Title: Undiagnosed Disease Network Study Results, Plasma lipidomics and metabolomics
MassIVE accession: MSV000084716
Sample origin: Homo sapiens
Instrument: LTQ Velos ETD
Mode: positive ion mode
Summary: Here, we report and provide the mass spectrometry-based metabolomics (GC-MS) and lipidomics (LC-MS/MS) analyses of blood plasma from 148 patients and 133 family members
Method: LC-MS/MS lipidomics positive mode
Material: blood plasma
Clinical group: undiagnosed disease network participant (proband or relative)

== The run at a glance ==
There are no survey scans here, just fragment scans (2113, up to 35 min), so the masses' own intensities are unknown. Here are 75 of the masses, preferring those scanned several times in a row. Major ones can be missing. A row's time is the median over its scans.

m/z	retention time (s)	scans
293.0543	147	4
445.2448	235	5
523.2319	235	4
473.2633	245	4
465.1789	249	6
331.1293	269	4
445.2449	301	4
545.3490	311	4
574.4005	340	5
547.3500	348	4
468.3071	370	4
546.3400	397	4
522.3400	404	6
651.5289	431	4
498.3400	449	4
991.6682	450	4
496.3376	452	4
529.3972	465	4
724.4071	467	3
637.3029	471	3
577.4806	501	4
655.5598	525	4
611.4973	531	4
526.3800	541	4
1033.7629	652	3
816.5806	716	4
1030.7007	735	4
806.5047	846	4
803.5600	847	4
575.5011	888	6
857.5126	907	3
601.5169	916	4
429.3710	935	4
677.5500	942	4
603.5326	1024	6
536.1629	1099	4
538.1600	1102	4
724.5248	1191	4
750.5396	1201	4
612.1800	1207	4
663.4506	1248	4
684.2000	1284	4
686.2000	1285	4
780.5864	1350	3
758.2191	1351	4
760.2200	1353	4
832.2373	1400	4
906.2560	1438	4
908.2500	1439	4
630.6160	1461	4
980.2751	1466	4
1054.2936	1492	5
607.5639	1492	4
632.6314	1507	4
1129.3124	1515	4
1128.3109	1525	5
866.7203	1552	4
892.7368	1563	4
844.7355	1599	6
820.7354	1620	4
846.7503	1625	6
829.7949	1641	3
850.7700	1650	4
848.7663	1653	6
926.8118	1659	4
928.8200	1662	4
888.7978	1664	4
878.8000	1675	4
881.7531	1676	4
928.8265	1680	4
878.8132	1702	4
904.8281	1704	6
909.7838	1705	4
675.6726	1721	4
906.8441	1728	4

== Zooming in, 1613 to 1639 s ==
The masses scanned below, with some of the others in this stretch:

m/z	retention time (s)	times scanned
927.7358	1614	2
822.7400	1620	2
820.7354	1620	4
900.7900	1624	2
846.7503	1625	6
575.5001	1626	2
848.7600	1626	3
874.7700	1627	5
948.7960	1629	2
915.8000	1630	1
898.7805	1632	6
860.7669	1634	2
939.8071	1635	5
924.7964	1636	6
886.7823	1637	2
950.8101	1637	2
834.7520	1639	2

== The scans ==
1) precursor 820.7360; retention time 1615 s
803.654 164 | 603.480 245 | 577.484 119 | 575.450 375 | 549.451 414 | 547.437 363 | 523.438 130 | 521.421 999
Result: Ion C51H98NO6+, likely [M+NH4]+ of C51H94O6; structure open. This scan alone may not settle the call.
Fragment ions: m/z 521.421 C32H57O5+ | m/z 549.451 C34H61O5+ | m/z 577.484 C36H65O5+

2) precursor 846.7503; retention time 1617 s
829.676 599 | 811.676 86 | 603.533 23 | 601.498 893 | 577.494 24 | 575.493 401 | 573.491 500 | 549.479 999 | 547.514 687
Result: Composition C53H100NO6+; not identified further.

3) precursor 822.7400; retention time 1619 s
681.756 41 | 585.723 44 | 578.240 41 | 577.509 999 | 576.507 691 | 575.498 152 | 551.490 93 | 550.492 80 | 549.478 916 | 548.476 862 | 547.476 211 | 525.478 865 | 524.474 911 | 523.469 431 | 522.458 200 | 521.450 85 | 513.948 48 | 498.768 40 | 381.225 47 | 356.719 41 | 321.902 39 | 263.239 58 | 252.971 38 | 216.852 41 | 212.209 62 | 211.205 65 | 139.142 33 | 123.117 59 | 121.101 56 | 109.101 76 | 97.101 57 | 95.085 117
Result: Low-mass fragments fit 123.117 C9H15+, 121.101 C9H13+, 109.101 C8H13+, 97.101 C7H13+, 95.085 C7H11+. No confident formula. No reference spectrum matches.

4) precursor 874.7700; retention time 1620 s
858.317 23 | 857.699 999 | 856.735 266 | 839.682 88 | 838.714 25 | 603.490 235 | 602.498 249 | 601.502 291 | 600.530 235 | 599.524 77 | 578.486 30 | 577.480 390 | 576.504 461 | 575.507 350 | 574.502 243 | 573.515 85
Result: Tentative composition C55H102NO6+. What was isolated is the M+2 isotope of that ion.

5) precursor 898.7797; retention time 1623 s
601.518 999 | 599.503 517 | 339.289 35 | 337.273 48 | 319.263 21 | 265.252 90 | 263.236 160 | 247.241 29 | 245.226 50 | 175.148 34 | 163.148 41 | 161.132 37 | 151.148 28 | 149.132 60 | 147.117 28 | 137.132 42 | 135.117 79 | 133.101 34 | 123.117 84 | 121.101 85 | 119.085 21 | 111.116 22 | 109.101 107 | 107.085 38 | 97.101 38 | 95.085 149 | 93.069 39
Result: Lipid: TG 54:5 (C57H100O6, [M+NH4]+). Sum composition; the individual chains are not resolved.
Fragment ions: m/z 95.085 C7H11+ | m/z 109.101 C8H13+ | m/z 121.101 C9H13+ | m/z 123.117 C9H15+ | m/z 135.117 C10H15+ | m/z 137.132 C10H17+ | m/z 149.132 C11H17+ | m/z 163.148 C12H19+ | m/z 245.226 C18H29+ | m/z 263.236 C18H31O+ | m/z 265.252 C18H33O+ | m/z 337.273 C21H37O3+ | m/z 599.503 C39H67O4+ | m/z 601.518 C39H69O4+

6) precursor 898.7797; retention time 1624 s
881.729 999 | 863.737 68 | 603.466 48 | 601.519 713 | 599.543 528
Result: Tentative composition C57H104NO6+.

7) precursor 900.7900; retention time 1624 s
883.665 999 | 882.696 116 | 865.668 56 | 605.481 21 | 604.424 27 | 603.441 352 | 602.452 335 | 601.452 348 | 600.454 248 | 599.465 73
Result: Tentative composition C57H104NO6+. What was isolated is the M+2 isotope of that ion.

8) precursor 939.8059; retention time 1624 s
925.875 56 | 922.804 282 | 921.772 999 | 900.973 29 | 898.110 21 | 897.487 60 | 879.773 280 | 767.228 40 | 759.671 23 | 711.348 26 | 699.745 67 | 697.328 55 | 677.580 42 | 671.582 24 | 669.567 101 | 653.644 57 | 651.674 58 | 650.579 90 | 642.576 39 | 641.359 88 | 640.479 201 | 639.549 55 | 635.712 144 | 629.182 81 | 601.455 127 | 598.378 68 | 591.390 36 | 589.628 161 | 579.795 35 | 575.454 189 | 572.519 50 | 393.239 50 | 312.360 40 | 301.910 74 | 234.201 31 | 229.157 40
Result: Tentative composition C59H107N2O6+. Another ion of the same compound would help confirm this.

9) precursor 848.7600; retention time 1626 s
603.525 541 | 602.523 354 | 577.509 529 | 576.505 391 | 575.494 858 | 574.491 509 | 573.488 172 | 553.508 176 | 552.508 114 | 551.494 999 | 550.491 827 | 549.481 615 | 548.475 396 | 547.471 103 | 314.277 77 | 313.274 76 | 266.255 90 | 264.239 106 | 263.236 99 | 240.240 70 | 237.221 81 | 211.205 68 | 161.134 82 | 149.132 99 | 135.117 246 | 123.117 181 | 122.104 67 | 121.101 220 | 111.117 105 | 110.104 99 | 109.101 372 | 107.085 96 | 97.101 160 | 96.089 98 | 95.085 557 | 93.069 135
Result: Tentative composition C53H100NO6+. What was isolated is the M+2 isotope of that ion.

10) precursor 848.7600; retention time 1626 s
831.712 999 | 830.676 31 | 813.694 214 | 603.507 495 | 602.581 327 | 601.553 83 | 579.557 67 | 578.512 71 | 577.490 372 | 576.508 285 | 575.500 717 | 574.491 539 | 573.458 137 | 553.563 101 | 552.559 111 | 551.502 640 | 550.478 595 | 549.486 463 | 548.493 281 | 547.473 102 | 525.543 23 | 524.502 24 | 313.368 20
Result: Tentative composition C53H100NO6+. What was isolated is the M+2 isotope of that ion.

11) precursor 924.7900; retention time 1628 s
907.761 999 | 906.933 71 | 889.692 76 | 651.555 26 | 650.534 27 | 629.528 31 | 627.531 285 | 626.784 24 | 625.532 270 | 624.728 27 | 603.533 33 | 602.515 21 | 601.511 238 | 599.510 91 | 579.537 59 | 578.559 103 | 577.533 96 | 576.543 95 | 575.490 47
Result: Composition C59H104NO6+; not identified further. Class: Glycerolipids. What was isolated is the M+2 isotope of that ion.

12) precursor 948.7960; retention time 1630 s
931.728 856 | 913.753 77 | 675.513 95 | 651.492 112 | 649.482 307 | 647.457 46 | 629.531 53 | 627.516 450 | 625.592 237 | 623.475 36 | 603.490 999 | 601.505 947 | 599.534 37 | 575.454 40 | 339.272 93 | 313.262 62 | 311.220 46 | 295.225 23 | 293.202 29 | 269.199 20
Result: Tentative composition C61H106NO6+.

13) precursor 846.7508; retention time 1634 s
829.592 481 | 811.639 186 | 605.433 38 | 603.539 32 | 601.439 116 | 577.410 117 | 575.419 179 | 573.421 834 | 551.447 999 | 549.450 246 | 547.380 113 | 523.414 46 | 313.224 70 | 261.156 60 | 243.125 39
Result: Tentative composition C53H100NO6+. Much of the strong signal is not assigned to this ion.

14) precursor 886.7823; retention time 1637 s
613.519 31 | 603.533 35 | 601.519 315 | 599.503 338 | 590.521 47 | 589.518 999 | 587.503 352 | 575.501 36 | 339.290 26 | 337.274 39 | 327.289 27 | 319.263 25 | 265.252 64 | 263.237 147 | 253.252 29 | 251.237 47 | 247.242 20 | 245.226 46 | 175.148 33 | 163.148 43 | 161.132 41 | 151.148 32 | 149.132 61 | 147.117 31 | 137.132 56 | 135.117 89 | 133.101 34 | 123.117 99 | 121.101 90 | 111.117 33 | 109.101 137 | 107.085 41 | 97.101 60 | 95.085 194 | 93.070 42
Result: [M+NH4]+ of TG 53:4, C56H100O6 (rule-based lipid annotation). Only the total of carbons and double bonds is known.
Fragment ions: m/z 93.070 C7H9+ | m/z 95.085 C7H11+ | m/z 97.101 C7H13+ | m/z 107.085 C8H11+ | m/z 109.101 C8H13+ | m/z 121.101 C9H13+ | m/z 123.117 C9H15+ | m/z 135.117 C10H15+ | m/z 137.132 C10H17+ | m/z 149.132 C11H17+ | m/z 161.132 C12H17+ | m/z 163.148 C12H19+ | m/z 245.226 C18H29+ | m/z 251.237 C17H31O+ | m/z 263.237 C18H31O+ | m/z 265.252 C18H33O+ | m/z 587.503 C38H67O4+ | m/z 589.518 C38H69O4+ | m/z 599.503 C39H67O4+ | m/z 601.519 C39H69O4+

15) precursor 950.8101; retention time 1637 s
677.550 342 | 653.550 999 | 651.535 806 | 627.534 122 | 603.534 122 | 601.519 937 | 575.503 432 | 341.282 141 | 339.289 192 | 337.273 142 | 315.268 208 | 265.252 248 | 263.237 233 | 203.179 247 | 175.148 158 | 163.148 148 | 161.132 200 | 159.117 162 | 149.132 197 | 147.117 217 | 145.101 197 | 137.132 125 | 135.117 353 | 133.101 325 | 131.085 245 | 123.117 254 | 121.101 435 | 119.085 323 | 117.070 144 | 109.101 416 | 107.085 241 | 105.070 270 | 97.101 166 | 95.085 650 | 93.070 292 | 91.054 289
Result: triacylglycerol; TG 58:7; C61H104O6; [M+NH4]+. Only the total of carbons and double bonds is known.
Fragment ions: m/z 91.054 C7H7+ | m/z 93.070 C7H9+ | m/z 95.085 C7H11+ | m/z 97.101 C7H13+ | m/z 105.070 C8H9+ | m/z 107.085 C8H11+ | m/z 109.101 C8H13+ | m/z 117.070 C9H9+ | m/z 119.085 C9H11+ | m/z 121.101 C9H13+ | m/z 123.117 C9H15+ | m/z 131.085 C10H11+ | m/z 133.101 C10H13+ | m/z 135.117 C10H15+ | m/z 137.132 C10H17+ | m/z 145.101 C11H13+ | m/z 147.117 C11H15+ | m/z 149.132 C11H17+ | m/z 159.117 C12H15+ | m/z 161.132 C12H17+ | m/z 163.148 C12H19+ | m/z 175.148 C13H19+ | m/z 203.179 C15H23+ | m/z 263.237 C18H31O+ | m/z 265.252 C18H33O+ | m/z 315.268 C22H35O+ | m/z 337.273 C21H37O3+ | m/z 339.289 C21H39O3+ | m/z 341.282 C24H37O+ | m/z 575.503 C37H67O4+ | m/z 601.519 C39H69O4+ | m/z 603.534 C39H71O4+ | m/z 627.534 C41H71O4+ | m/z 651.535 C43H71O4+ | m/z 653.550 C43H73O4+ | m/z 677.550 C45H73O4+

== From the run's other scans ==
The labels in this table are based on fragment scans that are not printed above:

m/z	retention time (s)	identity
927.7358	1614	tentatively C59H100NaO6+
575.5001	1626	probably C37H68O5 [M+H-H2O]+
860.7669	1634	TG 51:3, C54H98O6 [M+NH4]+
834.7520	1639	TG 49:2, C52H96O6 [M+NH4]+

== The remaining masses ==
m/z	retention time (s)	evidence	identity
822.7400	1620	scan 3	unassigned
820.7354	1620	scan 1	probably C51H94O6 [M+NH4]+
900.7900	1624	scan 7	perhaps an isotope peak of C57H104NO6+
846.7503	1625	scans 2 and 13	probably C53H100NO6+
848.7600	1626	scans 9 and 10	perhaps an isotope peak of C53H100NO6+
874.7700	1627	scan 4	perhaps an isotope peak of C55H102NO6+
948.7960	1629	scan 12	tentatively C61H106NO6+
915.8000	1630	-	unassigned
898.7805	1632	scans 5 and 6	TG 54:5, C57H100O6 [M+NH4]+
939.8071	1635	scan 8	tentatively C59H107N2O6+
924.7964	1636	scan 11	perhaps an isotope peak of C59H104NO6+
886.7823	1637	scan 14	TG 53:4, C56H100O6 [M+NH4]+
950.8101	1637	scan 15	TG 58:7, C61H104O6 [M+NH4]+